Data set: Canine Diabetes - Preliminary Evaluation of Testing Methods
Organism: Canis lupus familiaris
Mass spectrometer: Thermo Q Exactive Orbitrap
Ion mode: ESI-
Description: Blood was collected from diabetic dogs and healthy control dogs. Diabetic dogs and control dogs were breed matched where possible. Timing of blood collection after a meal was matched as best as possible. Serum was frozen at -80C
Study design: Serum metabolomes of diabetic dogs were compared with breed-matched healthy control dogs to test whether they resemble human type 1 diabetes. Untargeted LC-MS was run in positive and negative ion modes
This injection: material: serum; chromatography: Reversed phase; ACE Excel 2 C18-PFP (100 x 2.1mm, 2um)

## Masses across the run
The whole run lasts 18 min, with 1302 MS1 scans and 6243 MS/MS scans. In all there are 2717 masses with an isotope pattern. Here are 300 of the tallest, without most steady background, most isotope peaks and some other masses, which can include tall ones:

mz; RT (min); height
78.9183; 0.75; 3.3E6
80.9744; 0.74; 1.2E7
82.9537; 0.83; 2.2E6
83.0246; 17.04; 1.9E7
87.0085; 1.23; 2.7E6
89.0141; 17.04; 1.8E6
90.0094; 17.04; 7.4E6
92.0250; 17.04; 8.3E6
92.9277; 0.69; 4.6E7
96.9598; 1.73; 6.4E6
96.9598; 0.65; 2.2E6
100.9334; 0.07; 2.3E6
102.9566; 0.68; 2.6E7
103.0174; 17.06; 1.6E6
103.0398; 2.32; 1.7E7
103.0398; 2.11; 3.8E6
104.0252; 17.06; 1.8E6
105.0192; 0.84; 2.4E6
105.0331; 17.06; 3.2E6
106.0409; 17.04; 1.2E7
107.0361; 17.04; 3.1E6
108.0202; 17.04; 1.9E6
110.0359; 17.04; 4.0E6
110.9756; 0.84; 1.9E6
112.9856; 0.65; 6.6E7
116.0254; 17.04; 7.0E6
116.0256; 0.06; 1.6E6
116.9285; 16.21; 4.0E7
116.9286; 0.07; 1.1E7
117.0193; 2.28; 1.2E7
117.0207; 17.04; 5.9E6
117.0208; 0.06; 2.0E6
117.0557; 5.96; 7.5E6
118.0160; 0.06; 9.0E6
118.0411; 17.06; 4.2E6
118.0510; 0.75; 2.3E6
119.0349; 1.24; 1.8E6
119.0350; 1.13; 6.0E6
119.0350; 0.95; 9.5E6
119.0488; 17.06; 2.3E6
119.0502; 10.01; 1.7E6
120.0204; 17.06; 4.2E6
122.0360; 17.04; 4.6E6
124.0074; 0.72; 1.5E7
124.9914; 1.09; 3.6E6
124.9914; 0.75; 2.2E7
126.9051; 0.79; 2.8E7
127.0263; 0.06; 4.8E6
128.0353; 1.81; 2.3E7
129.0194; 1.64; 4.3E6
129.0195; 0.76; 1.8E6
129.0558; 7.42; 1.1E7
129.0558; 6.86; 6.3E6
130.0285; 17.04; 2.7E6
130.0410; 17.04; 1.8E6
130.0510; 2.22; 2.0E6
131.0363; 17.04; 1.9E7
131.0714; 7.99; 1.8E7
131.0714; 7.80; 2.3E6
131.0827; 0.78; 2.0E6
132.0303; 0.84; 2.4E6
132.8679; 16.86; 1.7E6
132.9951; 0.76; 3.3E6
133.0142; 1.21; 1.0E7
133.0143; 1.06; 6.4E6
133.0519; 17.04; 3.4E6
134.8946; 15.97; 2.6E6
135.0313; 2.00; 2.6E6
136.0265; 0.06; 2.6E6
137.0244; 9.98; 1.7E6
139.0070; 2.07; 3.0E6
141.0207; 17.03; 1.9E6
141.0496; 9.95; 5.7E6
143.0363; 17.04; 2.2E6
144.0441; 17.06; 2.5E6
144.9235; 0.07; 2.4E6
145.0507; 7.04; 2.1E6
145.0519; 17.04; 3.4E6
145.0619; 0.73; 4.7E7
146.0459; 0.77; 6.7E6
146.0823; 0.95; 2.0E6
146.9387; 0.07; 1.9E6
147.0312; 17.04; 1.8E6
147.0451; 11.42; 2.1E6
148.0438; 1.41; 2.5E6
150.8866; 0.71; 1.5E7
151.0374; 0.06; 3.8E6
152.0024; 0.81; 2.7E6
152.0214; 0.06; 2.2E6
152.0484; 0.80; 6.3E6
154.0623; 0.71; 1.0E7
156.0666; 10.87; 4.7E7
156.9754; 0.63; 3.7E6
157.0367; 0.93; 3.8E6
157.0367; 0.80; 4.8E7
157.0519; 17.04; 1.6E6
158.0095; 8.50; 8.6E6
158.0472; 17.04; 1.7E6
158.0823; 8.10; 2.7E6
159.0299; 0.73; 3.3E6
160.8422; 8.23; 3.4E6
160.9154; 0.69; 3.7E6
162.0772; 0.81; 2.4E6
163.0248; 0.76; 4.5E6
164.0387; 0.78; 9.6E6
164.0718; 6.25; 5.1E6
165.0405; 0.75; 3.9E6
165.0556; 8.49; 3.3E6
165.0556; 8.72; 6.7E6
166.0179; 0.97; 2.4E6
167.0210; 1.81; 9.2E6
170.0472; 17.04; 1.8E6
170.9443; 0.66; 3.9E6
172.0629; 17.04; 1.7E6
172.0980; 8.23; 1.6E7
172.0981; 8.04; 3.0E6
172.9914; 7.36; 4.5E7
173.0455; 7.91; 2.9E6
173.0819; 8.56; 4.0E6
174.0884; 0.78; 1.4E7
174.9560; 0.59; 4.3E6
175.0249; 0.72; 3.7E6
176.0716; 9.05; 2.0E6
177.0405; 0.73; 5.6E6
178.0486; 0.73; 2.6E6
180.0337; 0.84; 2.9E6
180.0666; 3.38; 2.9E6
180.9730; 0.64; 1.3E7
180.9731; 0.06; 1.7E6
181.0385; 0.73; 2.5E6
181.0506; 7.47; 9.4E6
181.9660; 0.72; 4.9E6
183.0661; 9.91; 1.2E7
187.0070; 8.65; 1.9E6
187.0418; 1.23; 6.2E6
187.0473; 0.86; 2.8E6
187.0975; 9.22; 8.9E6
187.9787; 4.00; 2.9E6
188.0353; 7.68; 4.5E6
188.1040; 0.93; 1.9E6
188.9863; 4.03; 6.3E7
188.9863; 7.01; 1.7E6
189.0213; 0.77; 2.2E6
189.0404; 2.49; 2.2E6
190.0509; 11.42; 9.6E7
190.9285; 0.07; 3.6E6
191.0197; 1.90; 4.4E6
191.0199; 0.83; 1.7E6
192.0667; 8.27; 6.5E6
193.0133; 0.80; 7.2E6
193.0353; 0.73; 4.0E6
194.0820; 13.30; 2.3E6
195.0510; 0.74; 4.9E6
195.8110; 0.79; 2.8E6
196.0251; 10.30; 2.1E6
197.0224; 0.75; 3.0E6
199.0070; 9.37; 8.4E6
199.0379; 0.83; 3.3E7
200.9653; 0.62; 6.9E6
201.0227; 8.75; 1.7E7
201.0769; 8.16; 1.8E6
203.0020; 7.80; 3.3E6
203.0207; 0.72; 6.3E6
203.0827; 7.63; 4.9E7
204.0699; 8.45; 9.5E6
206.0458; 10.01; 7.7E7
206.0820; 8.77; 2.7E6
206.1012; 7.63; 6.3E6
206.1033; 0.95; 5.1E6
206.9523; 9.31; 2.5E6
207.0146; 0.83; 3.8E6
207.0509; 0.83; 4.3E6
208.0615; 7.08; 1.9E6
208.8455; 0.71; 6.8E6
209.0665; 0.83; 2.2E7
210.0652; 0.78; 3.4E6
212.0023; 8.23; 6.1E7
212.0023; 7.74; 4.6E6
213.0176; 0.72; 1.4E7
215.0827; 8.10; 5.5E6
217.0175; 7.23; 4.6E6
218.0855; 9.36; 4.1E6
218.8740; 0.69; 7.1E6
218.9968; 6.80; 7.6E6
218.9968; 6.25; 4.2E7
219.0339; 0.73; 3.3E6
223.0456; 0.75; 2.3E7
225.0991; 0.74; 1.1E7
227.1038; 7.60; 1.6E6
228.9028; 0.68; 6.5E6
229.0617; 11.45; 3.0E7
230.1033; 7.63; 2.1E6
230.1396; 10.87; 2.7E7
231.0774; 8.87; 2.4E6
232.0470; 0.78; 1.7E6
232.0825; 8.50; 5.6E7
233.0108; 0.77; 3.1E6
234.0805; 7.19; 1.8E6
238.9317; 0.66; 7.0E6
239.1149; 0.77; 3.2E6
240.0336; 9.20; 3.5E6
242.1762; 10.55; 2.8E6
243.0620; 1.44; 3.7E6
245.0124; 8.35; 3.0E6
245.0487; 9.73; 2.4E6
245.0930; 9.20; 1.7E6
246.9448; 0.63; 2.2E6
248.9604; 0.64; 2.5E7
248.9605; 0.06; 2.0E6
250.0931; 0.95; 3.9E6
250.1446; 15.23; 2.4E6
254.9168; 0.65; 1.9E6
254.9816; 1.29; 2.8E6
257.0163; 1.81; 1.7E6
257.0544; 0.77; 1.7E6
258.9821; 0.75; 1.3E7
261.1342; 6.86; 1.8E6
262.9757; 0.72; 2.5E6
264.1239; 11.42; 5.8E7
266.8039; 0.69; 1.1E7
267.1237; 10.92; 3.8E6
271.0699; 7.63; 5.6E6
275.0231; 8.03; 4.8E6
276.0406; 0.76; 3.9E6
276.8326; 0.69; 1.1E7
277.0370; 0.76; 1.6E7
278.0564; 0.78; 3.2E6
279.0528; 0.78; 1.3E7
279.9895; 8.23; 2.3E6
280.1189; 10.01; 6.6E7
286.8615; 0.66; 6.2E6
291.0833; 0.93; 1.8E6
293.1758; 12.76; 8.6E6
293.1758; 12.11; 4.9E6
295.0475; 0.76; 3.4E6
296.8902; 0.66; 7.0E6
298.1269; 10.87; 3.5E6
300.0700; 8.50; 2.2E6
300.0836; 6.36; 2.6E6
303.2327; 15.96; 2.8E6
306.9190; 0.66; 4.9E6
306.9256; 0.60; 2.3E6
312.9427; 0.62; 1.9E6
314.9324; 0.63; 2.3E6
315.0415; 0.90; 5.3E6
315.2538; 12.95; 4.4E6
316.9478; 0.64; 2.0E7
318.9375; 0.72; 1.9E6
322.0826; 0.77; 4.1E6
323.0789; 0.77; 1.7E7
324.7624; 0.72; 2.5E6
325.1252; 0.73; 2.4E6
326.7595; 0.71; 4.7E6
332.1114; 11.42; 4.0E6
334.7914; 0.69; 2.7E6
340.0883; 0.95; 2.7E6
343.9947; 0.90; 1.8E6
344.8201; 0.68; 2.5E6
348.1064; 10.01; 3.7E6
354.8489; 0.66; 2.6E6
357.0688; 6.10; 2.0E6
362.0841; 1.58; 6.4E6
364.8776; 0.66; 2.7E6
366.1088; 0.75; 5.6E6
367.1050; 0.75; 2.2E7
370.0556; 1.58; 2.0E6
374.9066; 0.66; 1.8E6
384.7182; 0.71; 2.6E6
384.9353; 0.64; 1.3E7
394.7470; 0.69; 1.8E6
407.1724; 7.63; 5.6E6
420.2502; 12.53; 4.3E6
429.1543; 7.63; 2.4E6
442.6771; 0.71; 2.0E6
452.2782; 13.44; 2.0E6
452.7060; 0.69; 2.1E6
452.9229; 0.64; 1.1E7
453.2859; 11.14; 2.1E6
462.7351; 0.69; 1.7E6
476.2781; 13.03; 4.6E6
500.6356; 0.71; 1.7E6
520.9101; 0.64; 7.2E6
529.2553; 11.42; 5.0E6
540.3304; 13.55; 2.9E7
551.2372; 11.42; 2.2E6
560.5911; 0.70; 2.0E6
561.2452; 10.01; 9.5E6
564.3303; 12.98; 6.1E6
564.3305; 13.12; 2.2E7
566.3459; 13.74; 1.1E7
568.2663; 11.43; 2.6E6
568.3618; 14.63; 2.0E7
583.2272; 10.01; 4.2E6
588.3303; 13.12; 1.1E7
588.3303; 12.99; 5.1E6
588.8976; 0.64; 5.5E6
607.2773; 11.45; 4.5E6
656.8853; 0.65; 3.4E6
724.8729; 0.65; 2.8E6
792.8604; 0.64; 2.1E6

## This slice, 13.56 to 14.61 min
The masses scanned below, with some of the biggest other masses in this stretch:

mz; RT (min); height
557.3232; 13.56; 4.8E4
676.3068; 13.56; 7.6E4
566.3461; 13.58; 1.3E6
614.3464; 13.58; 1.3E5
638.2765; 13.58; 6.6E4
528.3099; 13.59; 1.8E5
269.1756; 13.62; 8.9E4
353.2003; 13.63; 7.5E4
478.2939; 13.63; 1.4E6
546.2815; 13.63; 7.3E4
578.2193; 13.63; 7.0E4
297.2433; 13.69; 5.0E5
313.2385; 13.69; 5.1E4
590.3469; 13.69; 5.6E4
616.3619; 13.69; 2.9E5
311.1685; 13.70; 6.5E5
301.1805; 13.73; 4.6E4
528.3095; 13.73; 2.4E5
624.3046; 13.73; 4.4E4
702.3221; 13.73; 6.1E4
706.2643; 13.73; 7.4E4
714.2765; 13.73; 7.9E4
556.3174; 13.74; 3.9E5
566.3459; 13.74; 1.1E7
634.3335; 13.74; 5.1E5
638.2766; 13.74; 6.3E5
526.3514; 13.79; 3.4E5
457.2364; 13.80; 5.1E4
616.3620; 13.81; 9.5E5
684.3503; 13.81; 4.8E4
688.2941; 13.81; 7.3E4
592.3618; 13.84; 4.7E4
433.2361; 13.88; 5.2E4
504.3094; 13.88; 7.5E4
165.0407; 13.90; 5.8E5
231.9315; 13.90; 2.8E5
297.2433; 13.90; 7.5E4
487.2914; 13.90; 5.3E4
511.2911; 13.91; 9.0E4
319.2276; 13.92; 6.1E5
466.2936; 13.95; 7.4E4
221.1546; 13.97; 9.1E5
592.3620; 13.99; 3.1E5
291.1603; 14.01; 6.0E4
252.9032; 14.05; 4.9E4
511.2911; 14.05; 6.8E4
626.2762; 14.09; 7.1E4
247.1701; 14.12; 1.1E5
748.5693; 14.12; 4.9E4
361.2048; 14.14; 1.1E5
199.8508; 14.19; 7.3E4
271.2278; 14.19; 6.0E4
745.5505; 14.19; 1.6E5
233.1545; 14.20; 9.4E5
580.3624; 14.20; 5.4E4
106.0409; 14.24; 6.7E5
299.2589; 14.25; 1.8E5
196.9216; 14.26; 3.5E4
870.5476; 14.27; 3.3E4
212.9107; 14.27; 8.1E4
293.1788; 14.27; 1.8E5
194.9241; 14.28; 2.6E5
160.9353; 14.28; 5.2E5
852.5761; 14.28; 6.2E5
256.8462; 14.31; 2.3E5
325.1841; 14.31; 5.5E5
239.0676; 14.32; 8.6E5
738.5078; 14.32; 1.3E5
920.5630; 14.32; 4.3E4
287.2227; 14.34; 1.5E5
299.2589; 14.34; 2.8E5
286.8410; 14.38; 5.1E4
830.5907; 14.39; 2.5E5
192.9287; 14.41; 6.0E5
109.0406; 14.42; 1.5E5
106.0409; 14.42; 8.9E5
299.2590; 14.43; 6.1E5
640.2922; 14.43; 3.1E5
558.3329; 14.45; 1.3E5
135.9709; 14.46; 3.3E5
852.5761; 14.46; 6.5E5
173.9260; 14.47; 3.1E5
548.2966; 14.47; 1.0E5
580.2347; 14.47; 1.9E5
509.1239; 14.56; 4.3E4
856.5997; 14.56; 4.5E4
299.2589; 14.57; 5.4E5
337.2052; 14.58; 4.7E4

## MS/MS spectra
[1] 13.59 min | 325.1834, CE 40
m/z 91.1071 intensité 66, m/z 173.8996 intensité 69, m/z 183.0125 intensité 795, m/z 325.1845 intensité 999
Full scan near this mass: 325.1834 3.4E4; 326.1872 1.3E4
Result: Ion C18H29O3S-, likely [M-H]- of C18H30O3S; structure open. A better scan would help confirm this.
Peaks: 183.0125 C8H7O3S- loss of C10H22; 325.1845 C18H29O3S- precursor
Structure candidates for C18H30O3S [M-H]-, most likely first: 4-dodecan-3-ylbenzenesulfonic acid, CCCCCCCCCC(CC)c1ccc(S(=O)(=O)O)cc1: 0.25; 4-dodecan-6-ylbenzenesulfonic acid, CCCCCCC(CCCCC)c1ccc(S(=O)(=O)O)cc1: 0.06; 3-dodecan-3-ylbenzenesulfonic acid, CCCCCCCCCC(CC)c1cccc(S(=O)(=O)O)c1: 0.05; 4-dodecan-2-ylbenzenesulfonic acid, CCCCCCCCCCC(C)c1ccc(S(=O)(=O)O)cc1: 0.04; not listed: 0.60

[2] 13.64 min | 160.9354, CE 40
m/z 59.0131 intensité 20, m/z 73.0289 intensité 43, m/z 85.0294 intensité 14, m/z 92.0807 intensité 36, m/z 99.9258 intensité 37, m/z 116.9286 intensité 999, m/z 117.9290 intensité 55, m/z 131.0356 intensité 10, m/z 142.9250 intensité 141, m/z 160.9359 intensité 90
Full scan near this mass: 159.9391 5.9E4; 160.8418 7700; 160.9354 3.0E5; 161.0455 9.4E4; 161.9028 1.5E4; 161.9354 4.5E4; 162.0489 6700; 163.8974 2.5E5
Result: Likely inorganic or metal-containing ion.

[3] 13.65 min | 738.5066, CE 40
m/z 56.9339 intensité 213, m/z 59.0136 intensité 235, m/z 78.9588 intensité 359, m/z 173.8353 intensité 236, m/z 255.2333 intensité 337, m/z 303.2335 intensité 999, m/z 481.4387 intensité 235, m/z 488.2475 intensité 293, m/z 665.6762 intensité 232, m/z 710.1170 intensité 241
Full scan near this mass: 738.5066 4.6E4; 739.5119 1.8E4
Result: Likely the lipid PE 36:4 (C41H74NO8P, [M-H]-).
Peaks: 59.0136 C2H3O2-; 78.9588 O3P-; 255.2333 C16H31O2-; 303.2335 C20H31O2-

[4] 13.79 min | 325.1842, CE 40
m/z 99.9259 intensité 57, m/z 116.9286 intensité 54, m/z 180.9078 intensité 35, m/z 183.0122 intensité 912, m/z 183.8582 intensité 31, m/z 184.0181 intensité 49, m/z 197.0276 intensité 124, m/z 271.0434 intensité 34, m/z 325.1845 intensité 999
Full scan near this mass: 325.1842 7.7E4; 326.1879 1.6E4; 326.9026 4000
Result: Tentatively 4-dodecan-6-ylbenzenesulfonic acid, CCCCCCC(CCCCC)c1ccc(S(=O)(=O)O)cc1 or a related isomer (C18H30O3S, [M-H]-).
Peaks: 183.0122 C8H7O3S- loss of C10H22; 197.0276 C9H9O3S- loss of C9H20; 325.1845 C18H29O3S- precursor

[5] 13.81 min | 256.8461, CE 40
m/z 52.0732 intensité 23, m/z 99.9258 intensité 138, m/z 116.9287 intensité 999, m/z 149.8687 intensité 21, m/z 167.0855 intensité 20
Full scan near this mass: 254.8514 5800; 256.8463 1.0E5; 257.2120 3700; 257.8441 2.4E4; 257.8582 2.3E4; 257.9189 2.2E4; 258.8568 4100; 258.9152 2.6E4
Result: Likely inorganic or metal-containing ion.

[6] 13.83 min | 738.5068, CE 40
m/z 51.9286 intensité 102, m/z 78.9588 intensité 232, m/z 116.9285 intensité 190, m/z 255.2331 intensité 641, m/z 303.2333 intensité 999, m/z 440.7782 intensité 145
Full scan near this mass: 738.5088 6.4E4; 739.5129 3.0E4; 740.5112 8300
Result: Lipid PE 36:4 (C41H74NO8P, [M-H]-); chains and positions are not fixed.
Peaks: 78.9588 O3P-; 255.2331 C16H31O2-; 303.2333 C20H31O2-

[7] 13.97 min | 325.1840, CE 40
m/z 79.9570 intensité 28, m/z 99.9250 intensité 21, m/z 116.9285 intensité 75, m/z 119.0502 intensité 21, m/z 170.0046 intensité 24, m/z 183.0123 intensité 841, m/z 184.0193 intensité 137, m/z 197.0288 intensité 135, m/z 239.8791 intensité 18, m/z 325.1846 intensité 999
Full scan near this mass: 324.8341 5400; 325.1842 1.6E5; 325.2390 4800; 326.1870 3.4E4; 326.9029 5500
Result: Tentatively 4-dodecan-6-ylbenzenesulfonic acid, CCCCCCC(CCCCC)c1ccc(S(=O)(=O)O)cc1 or a related isomer (C18H30O3S, [M-H]-). Class: Benzene and substituted derivatives.
Peaks: 183.0123 C8H7O3S- loss of C10H22; 184.0193 C8H8O3S-•; 197.0288 C9H9O3S- loss of C9H20; 325.1846 C18H29O3S- precursor

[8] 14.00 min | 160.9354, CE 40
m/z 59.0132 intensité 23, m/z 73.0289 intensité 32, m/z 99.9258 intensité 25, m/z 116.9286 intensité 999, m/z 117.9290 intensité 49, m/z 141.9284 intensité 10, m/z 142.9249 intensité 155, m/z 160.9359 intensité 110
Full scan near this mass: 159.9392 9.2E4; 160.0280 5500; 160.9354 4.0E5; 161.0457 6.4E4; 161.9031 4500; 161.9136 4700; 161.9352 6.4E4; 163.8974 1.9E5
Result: Likely inorganic or metal-containing ion.

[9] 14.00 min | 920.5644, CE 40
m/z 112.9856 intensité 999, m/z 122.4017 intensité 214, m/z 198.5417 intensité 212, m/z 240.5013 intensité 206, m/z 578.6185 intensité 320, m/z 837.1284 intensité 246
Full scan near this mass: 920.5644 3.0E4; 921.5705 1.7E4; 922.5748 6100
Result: Tentative composition C48H84NNaO12P-. Another ion of the same compound would help confirm this.

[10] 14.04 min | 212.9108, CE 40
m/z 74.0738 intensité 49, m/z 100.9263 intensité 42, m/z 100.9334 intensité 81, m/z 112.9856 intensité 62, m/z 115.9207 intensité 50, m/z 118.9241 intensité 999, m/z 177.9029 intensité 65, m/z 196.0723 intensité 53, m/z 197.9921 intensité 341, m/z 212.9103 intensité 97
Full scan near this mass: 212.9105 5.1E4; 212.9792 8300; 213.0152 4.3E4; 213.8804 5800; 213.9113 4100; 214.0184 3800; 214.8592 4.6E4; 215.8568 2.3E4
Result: Likely inorganic or metal-containing ion. The spectrum may be mixed.

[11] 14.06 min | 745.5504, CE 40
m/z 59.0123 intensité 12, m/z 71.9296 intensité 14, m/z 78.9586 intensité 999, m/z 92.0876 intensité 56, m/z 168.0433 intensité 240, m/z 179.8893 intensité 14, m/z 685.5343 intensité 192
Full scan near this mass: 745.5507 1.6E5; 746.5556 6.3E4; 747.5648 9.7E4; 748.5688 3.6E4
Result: Ion C40H78N2O8P-, likely [M+HCOO]- of C39H77N2O6P; structure open.
Peaks: 78.9586 O3P-; 168.0433 C4H11NO4P-

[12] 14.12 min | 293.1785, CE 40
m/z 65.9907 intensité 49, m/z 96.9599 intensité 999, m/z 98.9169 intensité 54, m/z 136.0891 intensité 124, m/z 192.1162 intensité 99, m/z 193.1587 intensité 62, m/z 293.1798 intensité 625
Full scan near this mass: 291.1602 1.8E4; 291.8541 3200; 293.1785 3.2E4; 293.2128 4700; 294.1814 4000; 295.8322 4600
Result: The ion is C14H29O4S-.
Peaks: 96.9599 HO4S- loss of C14H28; 136.0891 C9H12O-•; 293.1798 C14H29O4S- precursor

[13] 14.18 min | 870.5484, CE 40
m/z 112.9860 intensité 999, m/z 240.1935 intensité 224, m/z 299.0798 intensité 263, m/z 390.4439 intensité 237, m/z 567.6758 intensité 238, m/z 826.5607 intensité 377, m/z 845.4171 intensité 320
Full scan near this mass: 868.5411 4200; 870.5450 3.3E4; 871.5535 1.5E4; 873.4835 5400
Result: Tentative composition C46H81NO12P-. Another ion of the same compound would help confirm this. Much of the strong signal is not assigned to this ion.

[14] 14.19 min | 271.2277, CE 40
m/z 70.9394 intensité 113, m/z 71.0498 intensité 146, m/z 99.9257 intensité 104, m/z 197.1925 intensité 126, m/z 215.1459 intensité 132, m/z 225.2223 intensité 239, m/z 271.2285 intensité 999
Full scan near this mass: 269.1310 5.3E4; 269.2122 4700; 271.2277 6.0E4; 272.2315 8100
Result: The ion is C16H31O3-.

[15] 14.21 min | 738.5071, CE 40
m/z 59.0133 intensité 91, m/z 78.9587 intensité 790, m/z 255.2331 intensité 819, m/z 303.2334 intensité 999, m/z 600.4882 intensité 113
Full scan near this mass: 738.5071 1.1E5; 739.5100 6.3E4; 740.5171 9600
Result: Lipid PE 36:4 (C41H74NO8P, [M-H]-); chains and positions are not fixed.
Peaks: 59.0133 C2H3O2-; 78.9587 O3P-; 255.2331 C16H31O2-; 303.2334 C20H31O2-

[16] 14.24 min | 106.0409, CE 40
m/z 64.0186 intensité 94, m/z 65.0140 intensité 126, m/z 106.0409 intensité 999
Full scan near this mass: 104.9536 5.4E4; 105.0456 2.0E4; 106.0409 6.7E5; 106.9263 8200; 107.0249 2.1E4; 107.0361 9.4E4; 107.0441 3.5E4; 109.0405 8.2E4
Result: Ion C5H4N3-, likely [M-H]- of C5H5N3; structure open.
Peaks: 64.0186 C4H2N- loss of CH2N2; 65.0140 C3HN2- loss of C2H3N; 106.0409 C5H4N3- precursor
Structure candidates for C5H5N3 [M-H]-, most likely first: 2-(1-aminoethylidene)propanedinitrile, CC(N)=C(C#N)C#N: 0.06; CC(CC#N)=NC#N (in silico): 0.05; not listed: 0.89

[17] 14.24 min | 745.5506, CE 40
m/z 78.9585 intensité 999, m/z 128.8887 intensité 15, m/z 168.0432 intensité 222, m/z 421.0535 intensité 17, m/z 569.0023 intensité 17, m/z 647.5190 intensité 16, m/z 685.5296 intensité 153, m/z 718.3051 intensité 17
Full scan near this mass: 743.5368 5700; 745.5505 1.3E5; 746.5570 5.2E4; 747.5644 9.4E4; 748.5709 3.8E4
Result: Ion C40H78N2O8P-, likely [M+HCOO]- of C39H77N2O6P; structure open. Class: Sphingolipids.
Peaks: 78.9585 O3P-; 168.0432 C4H11NO4P-; 685.5296 C38H74N2O6P- loss of C2H4O2

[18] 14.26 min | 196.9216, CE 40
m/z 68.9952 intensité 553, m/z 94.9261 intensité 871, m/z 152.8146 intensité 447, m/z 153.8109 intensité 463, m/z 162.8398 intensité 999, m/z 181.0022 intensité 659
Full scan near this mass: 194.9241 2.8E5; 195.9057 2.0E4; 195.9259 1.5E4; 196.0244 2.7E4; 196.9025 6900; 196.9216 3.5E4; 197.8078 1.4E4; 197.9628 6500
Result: Likely inorganic or metal-containing ion.

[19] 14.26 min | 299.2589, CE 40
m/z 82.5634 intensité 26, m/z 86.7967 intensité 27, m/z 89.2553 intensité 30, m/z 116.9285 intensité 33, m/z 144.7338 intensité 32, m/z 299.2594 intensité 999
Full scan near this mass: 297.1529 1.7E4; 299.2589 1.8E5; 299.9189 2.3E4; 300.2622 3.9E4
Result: The ion is C18H35O3-. A better scan would help confirm this.

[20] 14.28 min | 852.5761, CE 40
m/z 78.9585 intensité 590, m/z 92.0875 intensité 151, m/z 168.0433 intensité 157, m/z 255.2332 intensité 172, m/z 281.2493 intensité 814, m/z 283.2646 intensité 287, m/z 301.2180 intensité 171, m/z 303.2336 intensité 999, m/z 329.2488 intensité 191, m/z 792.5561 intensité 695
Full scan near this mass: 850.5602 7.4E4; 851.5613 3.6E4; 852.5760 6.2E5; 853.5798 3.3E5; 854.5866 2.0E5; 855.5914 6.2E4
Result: The fragments point to phosphatidylcholine: PC 18:1_20:4, C46H82NO8P, [M+HCOO]-.
Peaks: 78.9585 O3P-; 168.0433 C4H11NO4P-; 255.2332 C16H31O2-; 281.2493 C18H33O2-; 283.2646 C18H35O2-; 301.2180 C20H29O2-; 303.2336 C20H31O2-; 329.2488 C22H33O2-; 792.5561 C45H79NO8P- loss of C2H4O2

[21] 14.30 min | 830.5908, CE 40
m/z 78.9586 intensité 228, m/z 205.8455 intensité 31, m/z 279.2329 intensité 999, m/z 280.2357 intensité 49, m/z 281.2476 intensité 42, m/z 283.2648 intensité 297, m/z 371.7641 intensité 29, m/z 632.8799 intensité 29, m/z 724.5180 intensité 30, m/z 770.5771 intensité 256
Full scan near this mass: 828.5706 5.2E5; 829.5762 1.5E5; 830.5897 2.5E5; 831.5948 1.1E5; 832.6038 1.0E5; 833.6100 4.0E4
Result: Ion C45H85NO10P-, likely [M+HCOO]- of C44H84NO8P; structure open.
Peaks: 78.9586 O3P-; 279.2329 C18H31O2-; 283.2648 C18H35O2-

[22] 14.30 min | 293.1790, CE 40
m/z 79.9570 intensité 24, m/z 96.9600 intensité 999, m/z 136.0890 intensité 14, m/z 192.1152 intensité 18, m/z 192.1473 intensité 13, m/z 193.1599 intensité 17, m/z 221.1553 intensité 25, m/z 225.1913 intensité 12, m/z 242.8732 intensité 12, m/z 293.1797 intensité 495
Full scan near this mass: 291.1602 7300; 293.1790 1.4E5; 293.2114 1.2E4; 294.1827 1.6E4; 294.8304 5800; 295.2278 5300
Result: Tentatively Myristyl sulfate, CCCCCCCCCCCCCCOS(=O)(=O)O or a related isomer (C14H30O4S, [M-H]-).
Peaks: 96.9600 HO4S- loss of C14H28; 293.1797 C14H29O4S- precursor

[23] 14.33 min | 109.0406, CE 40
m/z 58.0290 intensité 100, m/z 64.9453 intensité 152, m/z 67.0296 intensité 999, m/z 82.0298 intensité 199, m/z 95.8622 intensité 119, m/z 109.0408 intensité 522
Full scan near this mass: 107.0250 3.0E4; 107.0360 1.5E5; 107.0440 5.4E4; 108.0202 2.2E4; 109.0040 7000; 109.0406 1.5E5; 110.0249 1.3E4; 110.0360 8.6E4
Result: Ion C5H5N2O-, likely [M-H]- of C5H6N2O; structure open.
Peaks: 67.0296 C3H3N2- loss of C2H2O; 82.0298 C4H4NO- loss of HCN; 109.0408 C5H5N2O- precursor
Structure candidates for C5H6N2O [M-H]-, most likely first: N-[(Z)-2-cyanoethenyl]acetamide, CC(=O)NC=CC#N: 0.33; N-(1-cyanoethenyl)acetamide, C=C(C#N)NC(C)=O: 0.12; 1-Acetylimidazole, CC(=O)n1ccnc1: 0.04; not listed: 0.51

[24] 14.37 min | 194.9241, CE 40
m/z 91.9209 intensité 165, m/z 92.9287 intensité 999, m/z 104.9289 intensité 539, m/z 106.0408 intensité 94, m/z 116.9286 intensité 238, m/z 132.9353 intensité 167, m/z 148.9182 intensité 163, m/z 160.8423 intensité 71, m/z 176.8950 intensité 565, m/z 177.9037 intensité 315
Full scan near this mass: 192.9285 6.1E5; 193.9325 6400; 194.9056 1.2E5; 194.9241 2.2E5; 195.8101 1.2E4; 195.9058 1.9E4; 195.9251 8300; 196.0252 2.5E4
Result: Likely inorganic or metal-containing ion.

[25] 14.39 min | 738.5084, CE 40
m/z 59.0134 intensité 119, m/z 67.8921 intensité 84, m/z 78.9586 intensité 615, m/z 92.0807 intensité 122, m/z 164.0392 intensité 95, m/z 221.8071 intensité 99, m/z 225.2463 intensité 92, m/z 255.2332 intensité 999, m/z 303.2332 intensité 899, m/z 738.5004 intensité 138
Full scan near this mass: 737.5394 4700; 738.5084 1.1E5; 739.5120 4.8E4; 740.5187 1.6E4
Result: Lipid PE 36:4 (C41H74NO8P, [M-H]-); chains and positions are not fixed.
Peaks: 59.0134 C2H3O2-; 78.9586 O3P-; 255.2332 C16H31O2-; 303.2332 C20H31O2-; 738.5004 C41H73NO8P- precursor

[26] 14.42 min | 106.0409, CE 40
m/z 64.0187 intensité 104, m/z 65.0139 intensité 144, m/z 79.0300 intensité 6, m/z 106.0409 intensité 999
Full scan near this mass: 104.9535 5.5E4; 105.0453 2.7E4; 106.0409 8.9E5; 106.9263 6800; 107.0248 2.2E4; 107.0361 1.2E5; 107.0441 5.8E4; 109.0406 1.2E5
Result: Ion C5H4N3-, likely [M-H]- of C5H5N3; structure open.
Peaks: 64.0187 C4H2N- loss of CH2N2; 65.0139 C3HN2- loss of C2H3N; 79.0300 C4H3N2- loss of HCN; 106.0409 C5H4N3- precursor
Structure candidates for C5H5N3 [M-H]-, most likely first: 2-(1-aminoethylidene)propanedinitrile, CC(N)=C(C#N)C#N: 0.06; CC(CC#N)=NC#N (in silico): 0.05; not listed: 0.89

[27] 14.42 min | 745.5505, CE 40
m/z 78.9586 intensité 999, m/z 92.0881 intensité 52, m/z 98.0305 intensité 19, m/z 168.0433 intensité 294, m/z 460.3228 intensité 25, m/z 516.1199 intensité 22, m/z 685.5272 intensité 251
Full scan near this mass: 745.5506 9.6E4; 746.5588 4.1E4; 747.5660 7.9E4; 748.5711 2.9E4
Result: sphingomyelin; SM 34:2;O2; C39H77N2O6P; [M+HCOO]-.
Peaks: 78.9586 O3P-; 168.0433 C4H11NO4P-

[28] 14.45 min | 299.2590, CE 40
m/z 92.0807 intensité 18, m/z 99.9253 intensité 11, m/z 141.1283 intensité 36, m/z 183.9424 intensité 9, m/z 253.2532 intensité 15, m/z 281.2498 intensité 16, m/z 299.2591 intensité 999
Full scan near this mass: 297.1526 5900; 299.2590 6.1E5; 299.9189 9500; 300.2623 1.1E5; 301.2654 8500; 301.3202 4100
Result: The ion is C18H35O3-.
Peaks: 141.1283 C9H17O- loss of C9H18O2; 253.2532 C17H33O- loss of CH2O2; 281.2498 C18H33O2- loss of H2O; 299.2591 C18H35O3- precursor

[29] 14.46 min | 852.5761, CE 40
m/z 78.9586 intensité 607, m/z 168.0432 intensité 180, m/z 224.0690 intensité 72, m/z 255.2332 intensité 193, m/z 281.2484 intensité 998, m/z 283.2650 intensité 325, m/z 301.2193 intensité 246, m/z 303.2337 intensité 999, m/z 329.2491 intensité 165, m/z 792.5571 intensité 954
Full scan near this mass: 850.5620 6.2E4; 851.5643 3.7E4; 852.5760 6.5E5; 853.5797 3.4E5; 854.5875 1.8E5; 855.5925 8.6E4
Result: Level 3: PC 18:1_20:4 | C46H82NO8P | [M+HCOO]-.
Peaks: 78.9586 O3P-; 168.0432 C4H11NO4P-; 224.0690 C7H15NO5P-; 255.2332 C16H31O2-; 281.2484 C18H33O2-; 283.2650 C18H35O2-; 303.2337 C20H31O2-; 329.2491 C22H33O2-; 792.5571 C45H79NO8P- loss of C2H4O2

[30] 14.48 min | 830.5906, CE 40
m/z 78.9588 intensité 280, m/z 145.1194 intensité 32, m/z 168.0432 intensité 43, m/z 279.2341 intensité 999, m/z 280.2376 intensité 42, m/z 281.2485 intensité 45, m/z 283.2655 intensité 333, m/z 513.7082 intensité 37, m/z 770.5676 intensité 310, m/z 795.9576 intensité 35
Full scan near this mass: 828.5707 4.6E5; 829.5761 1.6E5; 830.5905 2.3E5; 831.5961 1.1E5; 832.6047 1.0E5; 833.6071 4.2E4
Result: PC 18:0_18:2, C44H84NO8P, [M+HCOO]-; phosphatidylcholine by its class-specific fragments.
Peaks: 78.9588 O3P-; 168.0432 C4H11NO4P-; 279.2341 C18H31O2-; 281.2485 C18H33O2-

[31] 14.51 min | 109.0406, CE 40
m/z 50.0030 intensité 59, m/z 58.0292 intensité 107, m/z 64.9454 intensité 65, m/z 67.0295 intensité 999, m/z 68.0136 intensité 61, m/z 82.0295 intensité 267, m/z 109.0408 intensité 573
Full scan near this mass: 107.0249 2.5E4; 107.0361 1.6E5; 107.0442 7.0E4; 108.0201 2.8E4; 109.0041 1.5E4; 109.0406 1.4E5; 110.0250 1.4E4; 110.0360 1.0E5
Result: Ion C5H5N2O-, likely [M-H]- of C5H6N2O; structure open.
Peaks: 50.0030 C3N- loss of C2H5NO; 67.0295 C3H3N2- loss of C2H2O; 68.0136 C3H2NO- loss of C2H3N; 82.0295 C4H4NO- loss of HCN; 109.0408 C5H5N2O- precursor
Structure candidates for C5H6N2O [M-H]-, most likely first: N-[(Z)-2-cyanoethenyl]acetamide, CC(=O)NC=CC#N: 0.34; N-(1-cyanoethenyl)acetamide, C=C(C#N)NC(C)=O: 0.12; 1-Acetylimidazole, CC(=O)n1ccnc1: 0.04; not listed: 0.50

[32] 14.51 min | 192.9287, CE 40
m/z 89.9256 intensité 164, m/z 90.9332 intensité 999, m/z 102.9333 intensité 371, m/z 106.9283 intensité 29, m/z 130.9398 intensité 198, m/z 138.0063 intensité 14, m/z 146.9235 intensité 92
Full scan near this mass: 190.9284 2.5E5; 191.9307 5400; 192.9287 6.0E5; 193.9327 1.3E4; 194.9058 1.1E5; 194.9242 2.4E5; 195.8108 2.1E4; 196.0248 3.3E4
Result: Likely inorganic or metal-containing ion.

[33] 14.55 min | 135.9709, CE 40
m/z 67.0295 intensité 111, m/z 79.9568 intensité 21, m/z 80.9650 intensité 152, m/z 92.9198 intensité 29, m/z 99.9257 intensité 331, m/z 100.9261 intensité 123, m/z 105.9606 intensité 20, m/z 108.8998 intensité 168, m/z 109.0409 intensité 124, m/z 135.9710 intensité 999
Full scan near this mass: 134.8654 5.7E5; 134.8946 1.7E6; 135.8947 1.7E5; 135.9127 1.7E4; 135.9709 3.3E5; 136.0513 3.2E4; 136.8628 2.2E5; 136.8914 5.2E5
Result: Ion C2H2NO4S-, likely [M-H]- of C2H3NO4S; structure open.

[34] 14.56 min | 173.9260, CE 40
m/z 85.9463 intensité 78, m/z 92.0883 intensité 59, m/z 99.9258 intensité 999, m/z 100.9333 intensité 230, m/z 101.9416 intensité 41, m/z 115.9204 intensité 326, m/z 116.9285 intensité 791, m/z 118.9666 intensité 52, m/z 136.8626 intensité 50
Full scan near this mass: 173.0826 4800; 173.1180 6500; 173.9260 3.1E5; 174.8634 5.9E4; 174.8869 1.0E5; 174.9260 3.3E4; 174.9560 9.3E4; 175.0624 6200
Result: Likely inorganic or metal-containing ion.

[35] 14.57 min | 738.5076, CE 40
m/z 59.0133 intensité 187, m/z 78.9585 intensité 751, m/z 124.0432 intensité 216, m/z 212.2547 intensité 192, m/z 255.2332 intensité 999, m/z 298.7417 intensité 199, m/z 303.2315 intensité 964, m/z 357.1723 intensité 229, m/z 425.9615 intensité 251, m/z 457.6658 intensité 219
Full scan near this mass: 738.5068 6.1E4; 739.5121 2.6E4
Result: Ion C41H73NO8P-, likely [M-H]- of C41H74NO8P; structure open. A better scan would help confirm this.
Peaks: 59.0133 C2H3O2-; 78.9585 O3P-; 255.2332 C16H31O2-; 357.1723 C17H28NO5P-•
Structure candidates for C41H74NO8P [M-H]-, most likely first: CCCCCC=CCC=CCCCCCCCC(=O)NCCOP(=O)(O)OCC(O)COC(=O)CCCCCCCC=CC=CCCCCCC: 0.13; CCCCCC=CCC=CCC=CCC=CCCCC(=O)NCCOP(=O)(O)OCC(O)COC(=O)CCCCCCCCCCCCCCC: 0.04; not listed: 0.83

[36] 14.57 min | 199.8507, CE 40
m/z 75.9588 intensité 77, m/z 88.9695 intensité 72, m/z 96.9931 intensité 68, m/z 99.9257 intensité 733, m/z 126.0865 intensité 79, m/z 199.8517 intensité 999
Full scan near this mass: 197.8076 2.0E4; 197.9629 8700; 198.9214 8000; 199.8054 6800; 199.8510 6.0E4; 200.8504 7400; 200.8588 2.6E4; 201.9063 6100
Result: Likely inorganic or metal-containing ion.

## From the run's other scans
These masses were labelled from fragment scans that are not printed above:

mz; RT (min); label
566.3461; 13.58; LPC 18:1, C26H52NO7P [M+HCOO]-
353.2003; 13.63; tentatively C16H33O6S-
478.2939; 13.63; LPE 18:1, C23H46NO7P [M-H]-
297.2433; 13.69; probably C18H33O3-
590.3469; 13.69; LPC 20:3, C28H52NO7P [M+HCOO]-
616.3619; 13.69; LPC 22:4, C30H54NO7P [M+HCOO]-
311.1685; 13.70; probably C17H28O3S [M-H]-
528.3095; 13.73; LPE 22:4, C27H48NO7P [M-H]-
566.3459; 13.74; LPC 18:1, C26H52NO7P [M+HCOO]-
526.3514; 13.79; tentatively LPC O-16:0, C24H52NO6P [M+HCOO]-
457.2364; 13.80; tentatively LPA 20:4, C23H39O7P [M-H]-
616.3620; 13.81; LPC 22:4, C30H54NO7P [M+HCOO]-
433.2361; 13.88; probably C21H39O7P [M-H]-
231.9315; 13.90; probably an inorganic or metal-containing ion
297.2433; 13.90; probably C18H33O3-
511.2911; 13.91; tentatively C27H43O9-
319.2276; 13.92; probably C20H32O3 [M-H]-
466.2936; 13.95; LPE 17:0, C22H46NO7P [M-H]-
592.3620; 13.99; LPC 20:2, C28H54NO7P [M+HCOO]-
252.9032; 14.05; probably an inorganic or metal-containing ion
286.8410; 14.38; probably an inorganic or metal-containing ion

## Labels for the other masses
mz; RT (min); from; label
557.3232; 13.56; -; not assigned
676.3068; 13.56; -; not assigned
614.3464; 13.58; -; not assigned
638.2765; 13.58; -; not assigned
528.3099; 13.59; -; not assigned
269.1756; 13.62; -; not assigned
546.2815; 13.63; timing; probably [M-H+HCOONa]- of the molecule that gives 478.2939 (LPE 18:1)
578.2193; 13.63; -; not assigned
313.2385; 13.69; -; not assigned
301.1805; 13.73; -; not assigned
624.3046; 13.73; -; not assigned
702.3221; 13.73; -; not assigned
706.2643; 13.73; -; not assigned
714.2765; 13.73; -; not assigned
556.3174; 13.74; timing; probably [M+Cl]- of the molecule that gives 566.3459 (LPC 18:1)
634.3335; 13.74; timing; probably [M+HCOO+HCOONa]- of the molecule that gives 566.3459 (LPC 18:1)
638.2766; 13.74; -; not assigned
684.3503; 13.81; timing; probably [M+HCOO+HCOONa]- of the molecule that gives 616.3620 (LPC 22:4)
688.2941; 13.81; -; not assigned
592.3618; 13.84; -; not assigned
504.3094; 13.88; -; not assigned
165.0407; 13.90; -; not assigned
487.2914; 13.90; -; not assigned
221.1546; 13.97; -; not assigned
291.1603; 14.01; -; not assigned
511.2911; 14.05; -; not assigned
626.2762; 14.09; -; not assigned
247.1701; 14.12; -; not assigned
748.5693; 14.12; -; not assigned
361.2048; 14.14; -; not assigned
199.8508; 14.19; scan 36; probably an inorganic or metal-containing ion
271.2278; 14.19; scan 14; probably C16H31O3-
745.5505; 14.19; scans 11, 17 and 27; SM 34:2;O2, C39H77N2O6P [M+HCOO]-
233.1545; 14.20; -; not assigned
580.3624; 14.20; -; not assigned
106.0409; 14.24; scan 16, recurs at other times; probably C5H5N3 [M-H]- (perhaps background, or a peak's tail)
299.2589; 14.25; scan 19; probably C18H35O3-
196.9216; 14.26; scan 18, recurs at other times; probably an inorganic or metal-containing ion (perhaps background, or a peak's tail)
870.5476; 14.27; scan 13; tentatively C46H81NO12P- (the spectrum may be mixed)
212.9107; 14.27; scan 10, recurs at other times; probably an inorganic or metal-containing ion (perhaps background, or a peak's tail)
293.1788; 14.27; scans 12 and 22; tentatively Myristyl sulfate or an isomer, C14H30O4S [M-H]-, usually a lab contaminant
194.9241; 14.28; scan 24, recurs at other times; probably an inorganic or metal-containing ion (perhaps background, or a peak's tail)
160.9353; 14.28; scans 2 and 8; probably an inorganic or metal-containing ion
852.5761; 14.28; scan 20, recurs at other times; PC 18:1_20:4, C46H82NO8P [M+HCOO]- (perhaps background, or a peak's tail)
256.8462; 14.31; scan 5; probably an inorganic or metal-containing ion
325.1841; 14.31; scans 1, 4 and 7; tentatively 4-dodecan-6-ylbenzenesulfonic acid or an isomer, C18H30O3S [M-H]-, usually a lab contaminant
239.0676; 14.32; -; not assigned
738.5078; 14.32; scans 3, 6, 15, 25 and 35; likely PE 36:4, C41H74NO8P [M-H]-
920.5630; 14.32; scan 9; tentatively C48H84NNaO12P-
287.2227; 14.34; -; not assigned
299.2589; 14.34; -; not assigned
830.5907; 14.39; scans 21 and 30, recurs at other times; PC 18:0_18:2, C44H84NO8P [M+HCOO]- (perhaps background, or a peak's tail)
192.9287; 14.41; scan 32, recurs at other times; probably an inorganic or metal-containing ion (perhaps background, or a peak's tail)
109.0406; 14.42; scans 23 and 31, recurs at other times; probably C5H6N2O [M-H]- (perhaps background, or a peak's tail)
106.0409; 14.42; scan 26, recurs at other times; probably C5H5N3 [M-H]- (perhaps background, or a peak's tail)
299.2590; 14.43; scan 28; C18H35O3-
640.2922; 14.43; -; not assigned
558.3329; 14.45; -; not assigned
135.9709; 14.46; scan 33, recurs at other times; probably C2H3NO4S [M-H]- (perhaps background, or a peak's tail)
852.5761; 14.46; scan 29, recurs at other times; PC 18:1_20:4, C46H82NO8P [M+HCOO]- (perhaps background, or a peak's tail)
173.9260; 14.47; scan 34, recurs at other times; probably an inorganic or metal-containing ion (perhaps background, or a peak's tail)
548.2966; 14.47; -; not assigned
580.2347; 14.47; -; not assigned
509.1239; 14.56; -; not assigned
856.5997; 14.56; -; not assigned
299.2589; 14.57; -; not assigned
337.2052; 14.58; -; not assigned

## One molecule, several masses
- At 13.63 min, 2 masses probably come from one molecule, LPE 18:1 (C23H46NO7P): 478.2939 [M-H]- and 546.2815 [M-H+HCOONa]-.
- At 13.74 min, 3 masses probably come from one molecule, LPC 18:1 (C26H52NO7P): 566.3459 [M+HCOO]-, 556.3174 [M+Cl]- and 634.3335 [M+HCOO+HCOONa]-.
- At 13.81 min, 2 masses probably come from one molecule, LPC 22:4 (C30H54NO7P): 616.3620 [M+HCOO]- and 684.3503 [M+HCOO+HCOONa]-.